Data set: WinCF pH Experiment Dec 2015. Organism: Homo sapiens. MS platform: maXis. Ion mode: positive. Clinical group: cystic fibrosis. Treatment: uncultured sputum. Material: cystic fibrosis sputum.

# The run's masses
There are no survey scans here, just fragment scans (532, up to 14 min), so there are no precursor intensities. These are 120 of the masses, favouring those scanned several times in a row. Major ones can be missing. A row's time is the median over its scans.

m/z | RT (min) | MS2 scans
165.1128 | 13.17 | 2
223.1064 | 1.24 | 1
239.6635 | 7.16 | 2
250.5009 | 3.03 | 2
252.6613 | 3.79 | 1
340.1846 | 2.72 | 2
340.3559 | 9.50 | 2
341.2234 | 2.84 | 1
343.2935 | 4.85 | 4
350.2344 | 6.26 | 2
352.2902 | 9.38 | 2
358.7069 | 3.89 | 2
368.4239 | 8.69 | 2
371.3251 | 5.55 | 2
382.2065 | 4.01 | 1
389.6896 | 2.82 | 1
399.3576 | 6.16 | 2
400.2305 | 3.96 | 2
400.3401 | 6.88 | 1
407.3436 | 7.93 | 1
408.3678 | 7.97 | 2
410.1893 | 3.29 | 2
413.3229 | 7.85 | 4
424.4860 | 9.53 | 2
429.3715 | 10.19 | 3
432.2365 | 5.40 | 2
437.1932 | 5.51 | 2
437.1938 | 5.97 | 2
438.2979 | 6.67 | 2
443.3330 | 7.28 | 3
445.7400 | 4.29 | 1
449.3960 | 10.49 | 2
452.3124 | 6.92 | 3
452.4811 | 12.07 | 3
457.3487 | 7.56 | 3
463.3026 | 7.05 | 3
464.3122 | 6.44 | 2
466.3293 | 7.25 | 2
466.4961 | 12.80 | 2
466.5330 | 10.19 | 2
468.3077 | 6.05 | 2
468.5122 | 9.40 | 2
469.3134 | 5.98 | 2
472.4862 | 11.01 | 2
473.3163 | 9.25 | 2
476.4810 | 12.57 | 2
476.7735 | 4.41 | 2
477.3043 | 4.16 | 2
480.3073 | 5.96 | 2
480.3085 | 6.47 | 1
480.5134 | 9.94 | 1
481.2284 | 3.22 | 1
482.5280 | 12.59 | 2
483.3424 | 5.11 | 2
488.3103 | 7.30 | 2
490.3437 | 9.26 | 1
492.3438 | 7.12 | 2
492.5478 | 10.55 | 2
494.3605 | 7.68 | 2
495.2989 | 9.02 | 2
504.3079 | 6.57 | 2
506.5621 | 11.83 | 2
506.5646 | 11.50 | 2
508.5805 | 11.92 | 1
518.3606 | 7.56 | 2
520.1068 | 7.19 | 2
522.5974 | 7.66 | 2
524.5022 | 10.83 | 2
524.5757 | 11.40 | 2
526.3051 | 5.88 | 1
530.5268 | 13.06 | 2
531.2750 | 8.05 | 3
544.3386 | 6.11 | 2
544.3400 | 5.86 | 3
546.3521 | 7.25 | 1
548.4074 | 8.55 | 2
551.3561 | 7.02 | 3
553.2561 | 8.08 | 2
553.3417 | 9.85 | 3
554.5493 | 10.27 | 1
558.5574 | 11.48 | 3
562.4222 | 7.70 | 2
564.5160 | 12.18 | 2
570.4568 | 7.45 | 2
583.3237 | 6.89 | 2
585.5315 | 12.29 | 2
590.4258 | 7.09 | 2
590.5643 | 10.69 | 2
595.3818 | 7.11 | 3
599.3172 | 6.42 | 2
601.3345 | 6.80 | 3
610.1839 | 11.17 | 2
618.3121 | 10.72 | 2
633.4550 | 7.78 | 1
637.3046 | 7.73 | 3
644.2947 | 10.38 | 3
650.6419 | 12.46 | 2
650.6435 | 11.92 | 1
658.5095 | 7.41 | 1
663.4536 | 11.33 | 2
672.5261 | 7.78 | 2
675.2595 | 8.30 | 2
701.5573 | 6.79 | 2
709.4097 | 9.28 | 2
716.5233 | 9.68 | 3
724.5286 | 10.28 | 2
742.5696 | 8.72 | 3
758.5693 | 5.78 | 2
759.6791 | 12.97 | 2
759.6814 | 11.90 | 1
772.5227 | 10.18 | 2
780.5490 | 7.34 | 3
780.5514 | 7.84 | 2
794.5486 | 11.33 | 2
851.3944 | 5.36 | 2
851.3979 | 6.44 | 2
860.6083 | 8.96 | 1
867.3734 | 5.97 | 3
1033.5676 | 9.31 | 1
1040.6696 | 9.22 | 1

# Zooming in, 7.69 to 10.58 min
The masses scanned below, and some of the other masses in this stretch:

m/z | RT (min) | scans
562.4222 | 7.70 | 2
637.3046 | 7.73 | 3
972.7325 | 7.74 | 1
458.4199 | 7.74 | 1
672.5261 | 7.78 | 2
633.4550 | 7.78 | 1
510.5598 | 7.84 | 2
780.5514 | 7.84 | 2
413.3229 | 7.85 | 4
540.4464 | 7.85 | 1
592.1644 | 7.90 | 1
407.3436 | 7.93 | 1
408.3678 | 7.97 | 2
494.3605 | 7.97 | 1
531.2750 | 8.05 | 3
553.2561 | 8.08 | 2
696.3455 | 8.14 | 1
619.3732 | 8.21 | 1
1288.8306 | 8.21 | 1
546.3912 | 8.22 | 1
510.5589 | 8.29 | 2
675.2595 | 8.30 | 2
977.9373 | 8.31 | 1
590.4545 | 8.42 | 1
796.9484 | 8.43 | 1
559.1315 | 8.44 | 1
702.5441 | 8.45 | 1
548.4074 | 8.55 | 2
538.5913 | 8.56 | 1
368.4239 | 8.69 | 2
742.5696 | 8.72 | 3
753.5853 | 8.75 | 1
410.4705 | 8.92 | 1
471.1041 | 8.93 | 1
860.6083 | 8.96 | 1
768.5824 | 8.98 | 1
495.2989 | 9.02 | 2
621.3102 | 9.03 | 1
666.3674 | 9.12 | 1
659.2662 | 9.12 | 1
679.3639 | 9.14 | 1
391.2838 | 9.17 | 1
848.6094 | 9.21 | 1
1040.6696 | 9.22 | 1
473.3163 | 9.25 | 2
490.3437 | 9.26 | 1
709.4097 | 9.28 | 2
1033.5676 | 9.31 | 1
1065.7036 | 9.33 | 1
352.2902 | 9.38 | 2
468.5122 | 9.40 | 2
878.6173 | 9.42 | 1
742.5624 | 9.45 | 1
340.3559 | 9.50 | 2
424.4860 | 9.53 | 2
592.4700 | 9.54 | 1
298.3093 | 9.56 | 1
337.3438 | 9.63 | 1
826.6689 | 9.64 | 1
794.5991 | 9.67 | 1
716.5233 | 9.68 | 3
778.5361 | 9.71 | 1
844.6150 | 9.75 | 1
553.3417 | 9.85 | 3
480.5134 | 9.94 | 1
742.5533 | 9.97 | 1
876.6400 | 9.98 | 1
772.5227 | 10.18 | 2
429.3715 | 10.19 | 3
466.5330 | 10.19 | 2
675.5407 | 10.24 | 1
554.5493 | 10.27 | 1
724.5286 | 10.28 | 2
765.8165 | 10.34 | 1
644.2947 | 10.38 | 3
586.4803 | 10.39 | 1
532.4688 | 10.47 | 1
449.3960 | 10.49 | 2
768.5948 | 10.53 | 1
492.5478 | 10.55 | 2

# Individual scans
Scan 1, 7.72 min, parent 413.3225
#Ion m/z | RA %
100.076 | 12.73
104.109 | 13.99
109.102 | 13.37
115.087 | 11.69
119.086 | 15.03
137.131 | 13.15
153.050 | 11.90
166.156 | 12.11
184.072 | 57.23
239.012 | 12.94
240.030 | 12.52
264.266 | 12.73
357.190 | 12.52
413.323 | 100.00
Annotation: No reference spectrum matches. No confident formula. Fragments with one fitting formula: 119.086 C9H11+, 100.076 C5H10NO+.

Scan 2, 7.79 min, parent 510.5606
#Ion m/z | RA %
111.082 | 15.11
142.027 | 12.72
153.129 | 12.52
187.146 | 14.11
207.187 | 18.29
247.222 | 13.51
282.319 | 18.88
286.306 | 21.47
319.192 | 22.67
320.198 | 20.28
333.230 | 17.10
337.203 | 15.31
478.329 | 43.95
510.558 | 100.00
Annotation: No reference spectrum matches. No confident formula.

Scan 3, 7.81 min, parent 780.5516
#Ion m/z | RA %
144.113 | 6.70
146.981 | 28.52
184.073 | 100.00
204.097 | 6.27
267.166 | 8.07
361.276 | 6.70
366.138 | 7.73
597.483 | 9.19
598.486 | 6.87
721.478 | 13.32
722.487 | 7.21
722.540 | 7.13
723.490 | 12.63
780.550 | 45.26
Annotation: Likely formula C44H78NO8P ([M+H]+, ion C44H79NO8P+). Estimated probability 0.92. Likely class: Glycerophospholipids.
Assigned peaks:
  721.478 = C41H70O8P+
  723.490 = C41H72O8P+
  780.550 = precursor

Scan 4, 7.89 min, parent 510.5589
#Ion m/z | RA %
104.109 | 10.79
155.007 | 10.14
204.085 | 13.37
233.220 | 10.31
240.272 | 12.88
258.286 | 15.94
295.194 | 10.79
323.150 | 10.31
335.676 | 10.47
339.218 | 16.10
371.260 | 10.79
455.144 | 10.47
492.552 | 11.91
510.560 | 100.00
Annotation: Ion formula probably C34H72NO+. This scan alone may not settle the call. Some main peaks are unassigned, so the spectrum may be mixed.

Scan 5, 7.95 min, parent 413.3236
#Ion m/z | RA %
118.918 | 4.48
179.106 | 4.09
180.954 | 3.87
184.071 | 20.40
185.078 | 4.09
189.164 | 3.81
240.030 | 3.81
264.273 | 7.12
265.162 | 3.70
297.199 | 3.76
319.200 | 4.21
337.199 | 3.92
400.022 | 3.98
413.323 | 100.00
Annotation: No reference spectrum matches. No confident formula.

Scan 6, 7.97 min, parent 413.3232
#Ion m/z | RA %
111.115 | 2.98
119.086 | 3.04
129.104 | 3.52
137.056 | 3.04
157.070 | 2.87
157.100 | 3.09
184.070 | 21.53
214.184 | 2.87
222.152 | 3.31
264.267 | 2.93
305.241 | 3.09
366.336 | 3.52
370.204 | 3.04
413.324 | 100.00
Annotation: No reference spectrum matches. No confident formula. Fragments with one fitting formula: 119.086 C9H11+, 111.115 C8H15+.

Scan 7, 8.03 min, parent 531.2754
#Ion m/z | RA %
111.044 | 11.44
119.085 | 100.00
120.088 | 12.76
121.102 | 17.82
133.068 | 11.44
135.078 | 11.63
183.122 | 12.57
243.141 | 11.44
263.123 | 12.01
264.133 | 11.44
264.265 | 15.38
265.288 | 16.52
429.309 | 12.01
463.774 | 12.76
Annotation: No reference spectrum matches. No confident formula. Fragments with one fitting formula: 119.085 C9H11+.

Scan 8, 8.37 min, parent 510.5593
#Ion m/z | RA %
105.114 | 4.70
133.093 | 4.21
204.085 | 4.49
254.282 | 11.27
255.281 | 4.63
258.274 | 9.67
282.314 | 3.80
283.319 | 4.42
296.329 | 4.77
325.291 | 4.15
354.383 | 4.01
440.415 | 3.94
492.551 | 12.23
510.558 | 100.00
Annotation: Ion formula probably C34H72NO+. This scan alone may not settle the call.

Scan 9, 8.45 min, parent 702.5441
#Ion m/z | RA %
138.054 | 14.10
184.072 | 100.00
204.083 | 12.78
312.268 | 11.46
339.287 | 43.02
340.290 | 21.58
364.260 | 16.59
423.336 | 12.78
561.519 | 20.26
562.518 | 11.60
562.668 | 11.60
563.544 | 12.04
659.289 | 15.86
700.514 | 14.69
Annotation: Ion formula probably C39H77NO7P+. This scan alone may not settle the call. Estimated probability 0.80.
Assigned peaks:
  138.054 = C7H8NO2+
  312.268 = C22H34N+
  339.287 = C21H39O3+
  561.519 = C37H69O3+
  562.518 = C36H68NO3+

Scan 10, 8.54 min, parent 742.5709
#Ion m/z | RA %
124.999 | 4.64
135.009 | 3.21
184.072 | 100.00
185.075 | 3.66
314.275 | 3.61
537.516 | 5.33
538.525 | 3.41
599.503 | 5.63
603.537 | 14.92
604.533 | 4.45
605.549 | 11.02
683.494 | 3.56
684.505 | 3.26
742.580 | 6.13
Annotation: Likely formula C42H80NO7P ([M+H]+, ion C42H81NO7P+). Estimated probability 0.87.
Assigned peaks:
  124.999 = C2H6O4P+
  599.503 = C39H67O4+
  605.549 = C39H73O4+
  742.580 = precursor

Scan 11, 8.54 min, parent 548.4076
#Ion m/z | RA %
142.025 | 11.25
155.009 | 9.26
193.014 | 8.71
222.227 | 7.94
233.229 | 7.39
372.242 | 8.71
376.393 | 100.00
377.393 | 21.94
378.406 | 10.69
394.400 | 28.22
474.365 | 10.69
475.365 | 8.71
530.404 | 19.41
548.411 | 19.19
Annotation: Ion formula probably C29H59NO6P+. This scan alone may not settle the call. Estimated probability 0.80.
Assigned peaks:
  155.009 = C3H8O5P+
  376.393 = C26H50N+
  378.406 = C26H52N+
  394.400 = C26H52NO+
  548.411 = precursor

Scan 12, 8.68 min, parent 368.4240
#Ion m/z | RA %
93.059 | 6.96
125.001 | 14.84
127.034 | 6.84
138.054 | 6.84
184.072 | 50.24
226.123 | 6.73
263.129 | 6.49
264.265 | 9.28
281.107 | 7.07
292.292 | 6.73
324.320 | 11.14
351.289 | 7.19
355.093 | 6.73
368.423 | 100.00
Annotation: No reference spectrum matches. No confident formula.

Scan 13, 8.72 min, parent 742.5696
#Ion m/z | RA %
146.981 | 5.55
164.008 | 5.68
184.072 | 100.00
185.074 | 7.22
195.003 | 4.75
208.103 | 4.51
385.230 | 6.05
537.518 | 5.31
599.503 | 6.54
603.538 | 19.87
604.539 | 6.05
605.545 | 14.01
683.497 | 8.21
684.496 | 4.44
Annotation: Likely formula C42H80NO7P ([M+H]+, ion C42H81NO7P+). Estimated probability 0.82.
Assigned peaks:
  537.518 = C35H69O3+
  599.503 = C39H67O4+
  605.545 = C39H73O4+
  683.497 = C39H72O7P+
  684.496 = C38H71NO7P+

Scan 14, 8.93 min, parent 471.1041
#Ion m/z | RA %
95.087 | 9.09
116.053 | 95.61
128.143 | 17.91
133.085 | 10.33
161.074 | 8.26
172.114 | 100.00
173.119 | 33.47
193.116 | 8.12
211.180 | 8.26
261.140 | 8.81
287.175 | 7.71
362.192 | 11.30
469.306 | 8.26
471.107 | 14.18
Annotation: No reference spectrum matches. Ranked ion formulas (unconfirmed): C19H23N2O10S+ 0.17. Fragments with one fitting formula: 128.143 C8H18N+.

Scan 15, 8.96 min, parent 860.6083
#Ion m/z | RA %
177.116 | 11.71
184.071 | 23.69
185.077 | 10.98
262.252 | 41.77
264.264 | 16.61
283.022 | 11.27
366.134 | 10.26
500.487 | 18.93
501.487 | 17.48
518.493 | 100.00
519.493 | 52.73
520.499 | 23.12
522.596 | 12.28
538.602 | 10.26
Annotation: Probably Hex2Cer 34:2;O2, C46H85NO13, as [M+H]+. Estimated probability 0.87.
Assigned peaks:
  262.252 = C18H32N+
  366.134 = C21H20NO5+
  501.487 = C31H65O4+
  518.493 = C34H64NO2+
  522.596 = C36H76N+

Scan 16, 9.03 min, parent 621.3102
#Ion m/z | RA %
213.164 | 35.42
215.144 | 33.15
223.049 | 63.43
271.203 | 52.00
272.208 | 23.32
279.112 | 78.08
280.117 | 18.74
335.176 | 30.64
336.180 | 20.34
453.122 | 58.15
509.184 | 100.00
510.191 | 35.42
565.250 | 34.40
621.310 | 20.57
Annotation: Likely formula C33H50O7P2 ([M+H]+, ion C33H51O7P2+). Estimated probability 0.96.
Candidates for C33H50O7P2 [M+H]+, with the chance of each:
  CC(C)(C)c1ccc(OP2OCC3(CO2)COP(=O)(Oc2ccc(C(C)(C)C)cc2C(C)(C)C)OC3)c(C(C)(C)C)c1, p=45%
  none of these, p=55%
Assigned peaks:
  213.164 = C16H21+
  223.049 = C4H17O6P2+
  453.122 = C21H27O7P2+
  509.184 = C25H35O7P2+
  510.191 = C25H36O7P2+•
  621.310 = precursor

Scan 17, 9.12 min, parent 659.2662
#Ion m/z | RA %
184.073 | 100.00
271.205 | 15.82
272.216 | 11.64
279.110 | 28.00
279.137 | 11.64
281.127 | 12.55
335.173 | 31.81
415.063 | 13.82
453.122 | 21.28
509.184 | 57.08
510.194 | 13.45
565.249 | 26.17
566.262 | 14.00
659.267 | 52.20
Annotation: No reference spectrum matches. No confident formula.

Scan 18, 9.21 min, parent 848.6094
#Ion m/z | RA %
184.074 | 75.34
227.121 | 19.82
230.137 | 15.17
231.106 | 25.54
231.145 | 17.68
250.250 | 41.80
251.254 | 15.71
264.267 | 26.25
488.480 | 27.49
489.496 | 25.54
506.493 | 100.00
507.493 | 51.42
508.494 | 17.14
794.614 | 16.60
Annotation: Formula only (level 4): ion C49H87NO8P+; adduct uncertain.
Assigned peaks:
  230.137 = C11H20NO4+
  264.267 = C18H34N+
  488.480 = C33H62NO+
  506.493 = C33H64NO2+
  507.493 = C37H63+
  794.614 = C47H87O7P+•

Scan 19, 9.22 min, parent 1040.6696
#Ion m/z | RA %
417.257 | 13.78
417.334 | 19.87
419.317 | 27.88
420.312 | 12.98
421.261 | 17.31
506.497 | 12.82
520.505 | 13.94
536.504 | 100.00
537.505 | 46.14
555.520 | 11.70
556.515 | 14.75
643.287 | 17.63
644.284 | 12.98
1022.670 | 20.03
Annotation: Ion formula probably C52H98NO19+.

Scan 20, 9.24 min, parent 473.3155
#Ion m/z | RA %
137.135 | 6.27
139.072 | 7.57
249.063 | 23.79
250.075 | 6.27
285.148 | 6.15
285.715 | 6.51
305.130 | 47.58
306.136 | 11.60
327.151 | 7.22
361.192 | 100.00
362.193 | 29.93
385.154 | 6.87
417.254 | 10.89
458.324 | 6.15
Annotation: Likely formula C29H45O3P ([M+H]+, ion C29H46O3P+). Estimated probability 0.87.
Candidates for C29H45O3P [M+H]+, with the chance of each:
  CC(C)(C)c1ccc(OP(C)(=O)Oc2ccc(C(C)(C)C)cc2C(C)(C)C)c(C(C)(C)C)c1, p=25%
  bis(2,4-ditert-butylphenyl) methyl phosphite, COP(Oc1ccc(C(C)(C)C)cc1C(C)(C)C)Oc1ccc(C(C)(C)C)cc1C(C)(C)C, p=14%
  Cc1cc(C(C)(C)C)c(OP(O)Oc2ccc(C(C)(C)C)cc2C(C)(C)C)c(C(C)(C)C)c1, p=11%
  none of these, p=50%
Assigned peaks:
  305.130 = C17H22O3P+
  306.136 = C17H23O3P+•
  361.192 = C21H30O3P+
  417.254 = C25H38O3P+

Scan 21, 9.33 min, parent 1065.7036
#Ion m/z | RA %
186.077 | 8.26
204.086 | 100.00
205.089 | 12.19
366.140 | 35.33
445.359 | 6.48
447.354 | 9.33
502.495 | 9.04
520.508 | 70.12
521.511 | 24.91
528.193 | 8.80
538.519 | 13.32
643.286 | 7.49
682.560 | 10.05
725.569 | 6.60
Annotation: Ion formula probably C54H101N2O18+. The call may need more than this one scan. Estimated probability 0.59.
Candidates for C54H100N2O18 [M+H]+, with the chance of each:
  CCCCCCCCCCCCCC=CC(O)C(COC1OC(CO)C(OC2OC(CO)C(O)C(OC3OC(CO)C(O)C(O)C3NC(C)=O)C2O)C(O)C1O)NC(=O)CCCCCCCCCCCCCCC, p=10%
  GA2 d18:1/16:0, CCCCCCCCCCCCCC=CC(O)C(COC1OC(CO)C(OC2OC(CO)C(OC3OC(CO)C(O)C(O)C3NC(C)=O)C(O)C2O)C(O)C1O)NC(=O)CCCCCCCCCCCCCCC, p=9%
  none of these, p=81%
Assigned peaks:
  186.077 = C8H12NO4+
  204.086 = C8H14NO5+
  366.140 = C14H24NO10+
  502.495 = C34H64NO+
  643.286 = C26H47N2O16+
  682.560 = C40H76NO7+

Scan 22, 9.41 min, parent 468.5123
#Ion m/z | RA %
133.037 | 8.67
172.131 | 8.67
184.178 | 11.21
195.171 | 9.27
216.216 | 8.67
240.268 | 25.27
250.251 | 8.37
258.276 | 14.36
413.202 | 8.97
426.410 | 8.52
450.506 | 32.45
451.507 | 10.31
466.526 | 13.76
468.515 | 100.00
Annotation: Ion formula probably C31H66NO+.

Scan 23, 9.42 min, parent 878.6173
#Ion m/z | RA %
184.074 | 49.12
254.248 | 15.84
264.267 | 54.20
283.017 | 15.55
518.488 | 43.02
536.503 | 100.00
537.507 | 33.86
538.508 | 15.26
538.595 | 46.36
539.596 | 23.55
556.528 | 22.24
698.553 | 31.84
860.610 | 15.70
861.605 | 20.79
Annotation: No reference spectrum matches. No confident formula. Mass differences fit H2O to 860.610, C6H12O6 to 698.553.

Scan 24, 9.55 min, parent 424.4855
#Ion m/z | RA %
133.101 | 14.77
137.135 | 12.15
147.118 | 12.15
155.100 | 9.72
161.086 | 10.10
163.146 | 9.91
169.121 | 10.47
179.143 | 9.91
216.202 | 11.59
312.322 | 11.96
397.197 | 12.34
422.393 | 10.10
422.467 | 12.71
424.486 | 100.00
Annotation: Ion formula probably C29H62N+.

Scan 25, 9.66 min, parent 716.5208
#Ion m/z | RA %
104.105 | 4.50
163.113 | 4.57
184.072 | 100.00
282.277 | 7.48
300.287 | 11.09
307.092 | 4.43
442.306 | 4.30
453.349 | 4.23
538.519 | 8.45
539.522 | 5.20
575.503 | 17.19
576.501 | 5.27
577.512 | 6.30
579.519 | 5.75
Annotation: Composition C39H75NO8P+; not identified further. Estimated probability 0.99.
Assigned peaks:
  282.277 = C18H36NO+
  300.287 = C18H38NO2+
  307.092 = C12H20O7P+
  442.306 = C24H45NO4P+
  453.349 = C27H50O3P+
  538.519 = C34H68NO3+
  575.503 = C37H67O4+

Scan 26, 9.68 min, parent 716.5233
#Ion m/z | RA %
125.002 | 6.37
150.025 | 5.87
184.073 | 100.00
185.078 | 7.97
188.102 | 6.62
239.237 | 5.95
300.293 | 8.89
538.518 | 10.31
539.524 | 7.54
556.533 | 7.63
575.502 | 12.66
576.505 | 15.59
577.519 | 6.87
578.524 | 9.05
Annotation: Composition C39H75NO8P+; not identified further. This scan alone may not settle the call. Estimated probability 0.96.
Assigned peaks:
  239.237 = C16H31O+
  538.518 = C34H68NO3+
  575.502 = C37H67O4+
  577.519 = C37H69O4+

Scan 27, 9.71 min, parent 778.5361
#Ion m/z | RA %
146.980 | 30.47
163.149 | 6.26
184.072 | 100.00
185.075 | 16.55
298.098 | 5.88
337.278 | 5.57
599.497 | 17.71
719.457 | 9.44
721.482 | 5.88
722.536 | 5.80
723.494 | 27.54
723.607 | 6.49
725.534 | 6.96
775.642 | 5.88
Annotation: Probably PC 36:6, C44H76NO8P, as [M+H]+. Estimated probability 0.75.
Assigned peaks:
  719.457 = C41H68O8P+
  723.494 = C41H72O8P+

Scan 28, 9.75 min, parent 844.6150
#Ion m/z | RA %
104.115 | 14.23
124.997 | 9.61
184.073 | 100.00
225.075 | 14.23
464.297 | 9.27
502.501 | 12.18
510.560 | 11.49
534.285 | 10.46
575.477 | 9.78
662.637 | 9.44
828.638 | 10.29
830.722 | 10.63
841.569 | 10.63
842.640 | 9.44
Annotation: [M+H]+ of PC O-42:8, C50H86NO7P (rule-based lipid annotation).
Assigned peaks:
  510.560 = C34H72NO+

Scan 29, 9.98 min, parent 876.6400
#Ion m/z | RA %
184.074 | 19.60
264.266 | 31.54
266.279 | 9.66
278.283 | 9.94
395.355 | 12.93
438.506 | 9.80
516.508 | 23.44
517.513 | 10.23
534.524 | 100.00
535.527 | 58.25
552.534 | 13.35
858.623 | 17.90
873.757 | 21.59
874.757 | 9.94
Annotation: Likely formula C47H89NO13 ([M+H]+, ion C47H90NO13+). Estimated probability 0.75.
Assigned peaks:
  264.266 = C18H34N+
  278.283 = C19H36N+
  395.355 = C28H45N+•
  534.524 = C35H68NO2+
  552.534 = C35H70NO3+
  858.623 = C47H88NO12+

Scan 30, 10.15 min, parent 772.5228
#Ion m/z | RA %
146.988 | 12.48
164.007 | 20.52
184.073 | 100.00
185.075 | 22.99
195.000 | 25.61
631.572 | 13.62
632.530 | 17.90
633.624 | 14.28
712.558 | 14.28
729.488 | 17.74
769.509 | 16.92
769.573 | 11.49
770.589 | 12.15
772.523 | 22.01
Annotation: Ion formula probably C45H75NO7P+.

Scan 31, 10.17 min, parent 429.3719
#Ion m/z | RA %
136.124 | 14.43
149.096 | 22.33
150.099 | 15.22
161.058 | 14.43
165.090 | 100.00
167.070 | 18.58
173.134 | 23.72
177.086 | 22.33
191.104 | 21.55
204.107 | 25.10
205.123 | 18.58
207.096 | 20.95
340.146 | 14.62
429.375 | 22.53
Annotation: Composition C29H49O2+; not identified further. This scan alone may not settle the call. Some main peaks are unassigned, so the spectrum may be mixed.

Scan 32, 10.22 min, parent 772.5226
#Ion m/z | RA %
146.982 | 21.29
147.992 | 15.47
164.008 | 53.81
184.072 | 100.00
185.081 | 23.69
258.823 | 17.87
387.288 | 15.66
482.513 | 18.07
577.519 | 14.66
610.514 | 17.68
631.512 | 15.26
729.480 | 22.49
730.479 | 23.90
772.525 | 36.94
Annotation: Ion formula probably C45H75NO7P+.
Assigned peaks:
  185.081 = C9H13O4+
  387.288 = C25H39O3+
  577.519 = C37H69O4+
  729.480 = C43H70O7P+
  730.479 = C42H69NO7P+
  772.525 = precursor

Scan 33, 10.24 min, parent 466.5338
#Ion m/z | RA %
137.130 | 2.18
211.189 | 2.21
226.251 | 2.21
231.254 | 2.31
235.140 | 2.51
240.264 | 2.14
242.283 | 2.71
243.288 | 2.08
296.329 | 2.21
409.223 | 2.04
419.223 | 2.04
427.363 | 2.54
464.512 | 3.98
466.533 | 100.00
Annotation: Ion formula probably C32H68N+. This scan alone may not settle the call.

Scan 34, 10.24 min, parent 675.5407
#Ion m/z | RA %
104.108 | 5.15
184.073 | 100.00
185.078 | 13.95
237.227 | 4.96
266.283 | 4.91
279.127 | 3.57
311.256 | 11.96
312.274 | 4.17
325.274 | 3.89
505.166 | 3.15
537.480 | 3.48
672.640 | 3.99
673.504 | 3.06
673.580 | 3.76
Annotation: Level 3: SM 32:1;O2 | C37H75N2O6P | [M+H]+. Sum composition; the individual chains are not resolved.
Assigned peaks:
  266.283 = C18H36N+
  311.256 = C19H35O3+

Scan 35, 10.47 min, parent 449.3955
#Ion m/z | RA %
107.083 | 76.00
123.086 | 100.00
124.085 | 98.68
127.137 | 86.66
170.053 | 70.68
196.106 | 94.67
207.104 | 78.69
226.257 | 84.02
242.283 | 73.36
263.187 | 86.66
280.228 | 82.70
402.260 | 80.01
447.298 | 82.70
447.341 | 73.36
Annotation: Ion formula probably C29H53O3+. Some main peaks are unassigned, so the spectrum may be mixed.

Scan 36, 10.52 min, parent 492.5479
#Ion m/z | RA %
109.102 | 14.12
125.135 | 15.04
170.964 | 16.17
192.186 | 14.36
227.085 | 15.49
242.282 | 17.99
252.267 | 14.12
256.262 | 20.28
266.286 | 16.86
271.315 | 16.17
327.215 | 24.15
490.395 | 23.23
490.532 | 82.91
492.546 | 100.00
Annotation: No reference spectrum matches. Ranked ion formulas (unconfirmed): C34H70N+ 0.10.

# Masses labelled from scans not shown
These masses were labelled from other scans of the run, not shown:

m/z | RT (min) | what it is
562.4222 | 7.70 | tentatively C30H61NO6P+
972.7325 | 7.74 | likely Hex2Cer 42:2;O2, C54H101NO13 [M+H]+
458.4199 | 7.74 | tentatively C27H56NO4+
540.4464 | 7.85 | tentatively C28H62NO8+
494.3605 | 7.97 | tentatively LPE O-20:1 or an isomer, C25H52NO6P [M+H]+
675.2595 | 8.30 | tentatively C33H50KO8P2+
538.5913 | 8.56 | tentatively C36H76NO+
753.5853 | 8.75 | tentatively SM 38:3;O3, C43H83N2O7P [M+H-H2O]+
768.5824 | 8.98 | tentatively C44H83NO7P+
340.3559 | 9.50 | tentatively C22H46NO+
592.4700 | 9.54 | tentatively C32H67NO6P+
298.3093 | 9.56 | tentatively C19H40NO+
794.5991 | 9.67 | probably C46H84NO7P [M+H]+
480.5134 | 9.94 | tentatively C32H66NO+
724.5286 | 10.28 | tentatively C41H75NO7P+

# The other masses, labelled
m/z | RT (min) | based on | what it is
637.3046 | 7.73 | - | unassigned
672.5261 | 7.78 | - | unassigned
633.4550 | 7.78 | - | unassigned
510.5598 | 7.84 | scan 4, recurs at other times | tentatively C34H72NO+ (the spectrum may be mixed) (perhaps background, or a peak's tail)
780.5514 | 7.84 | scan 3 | probably C44H78NO8P [M+H]+
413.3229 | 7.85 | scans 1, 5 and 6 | unassigned
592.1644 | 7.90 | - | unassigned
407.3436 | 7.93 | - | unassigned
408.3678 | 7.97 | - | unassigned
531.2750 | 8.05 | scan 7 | unassigned
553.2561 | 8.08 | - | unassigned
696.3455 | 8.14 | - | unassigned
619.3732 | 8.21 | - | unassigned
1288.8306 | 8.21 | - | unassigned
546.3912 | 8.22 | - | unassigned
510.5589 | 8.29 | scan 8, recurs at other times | tentatively C34H72NO+ (perhaps background, or a peak's tail)
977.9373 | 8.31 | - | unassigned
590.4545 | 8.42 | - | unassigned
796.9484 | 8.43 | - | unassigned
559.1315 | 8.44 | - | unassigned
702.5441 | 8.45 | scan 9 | tentatively C39H77NO7P+
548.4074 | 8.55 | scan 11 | tentatively C29H59NO6P+
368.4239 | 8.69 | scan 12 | unassigned
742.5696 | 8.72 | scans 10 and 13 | probably C42H80NO7P [M+H]+
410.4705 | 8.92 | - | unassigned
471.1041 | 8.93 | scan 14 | unassigned
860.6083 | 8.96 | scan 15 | likely Hex2Cer 34:2;O2, C46H85NO13 [M+H]+
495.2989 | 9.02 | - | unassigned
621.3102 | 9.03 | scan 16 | probably C33H50O7P2 [M+H]+
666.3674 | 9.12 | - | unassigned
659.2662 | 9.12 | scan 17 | unassigned
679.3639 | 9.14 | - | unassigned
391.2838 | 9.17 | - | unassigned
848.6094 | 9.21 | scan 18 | C49H87NO8P+
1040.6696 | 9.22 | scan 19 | tentatively C52H98NO19+
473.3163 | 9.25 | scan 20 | probably C29H45O3P [M+H]+
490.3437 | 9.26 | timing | probably [M+NH4]+ of the molecule that gives 473.3163 (C29H45O3P)
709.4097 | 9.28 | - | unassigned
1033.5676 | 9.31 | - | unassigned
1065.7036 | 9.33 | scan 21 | tentatively C54H101N2O18+
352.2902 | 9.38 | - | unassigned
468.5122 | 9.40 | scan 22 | tentatively C31H66NO+
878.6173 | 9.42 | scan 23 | unassigned
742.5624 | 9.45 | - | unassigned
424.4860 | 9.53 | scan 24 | tentatively C29H62N+
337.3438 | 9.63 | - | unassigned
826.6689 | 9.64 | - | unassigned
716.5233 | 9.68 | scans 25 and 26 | C39H75NO8P+
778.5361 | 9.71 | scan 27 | likely PC 36:6, C44H76NO8P [M+H]+
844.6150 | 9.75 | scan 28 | PC O-42:8, C50H86NO7P [M+H]+
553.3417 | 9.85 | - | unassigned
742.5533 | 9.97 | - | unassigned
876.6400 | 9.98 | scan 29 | probably C47H89NO13 [M+H]+
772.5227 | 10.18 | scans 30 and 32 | tentatively C45H75NO7P+
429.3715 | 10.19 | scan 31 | probably C29H49O2+ (the spectrum may be mixed)
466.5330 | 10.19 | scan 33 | tentatively C32H68N+
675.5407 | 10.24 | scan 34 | SM 32:1;O2, C37H75N2O6P [M+H]+
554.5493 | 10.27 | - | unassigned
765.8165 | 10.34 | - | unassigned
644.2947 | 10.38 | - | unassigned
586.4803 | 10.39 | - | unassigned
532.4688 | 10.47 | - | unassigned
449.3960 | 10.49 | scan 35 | tentatively C29H53O3+ (the spectrum may be mixed)
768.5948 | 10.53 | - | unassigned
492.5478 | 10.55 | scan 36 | unassigned

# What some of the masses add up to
- At 9.25 min, 2 masses probably come from one molecule, C29H45O3P: 473.3163 [M+H]+ and 490.3437 [M+NH4]+.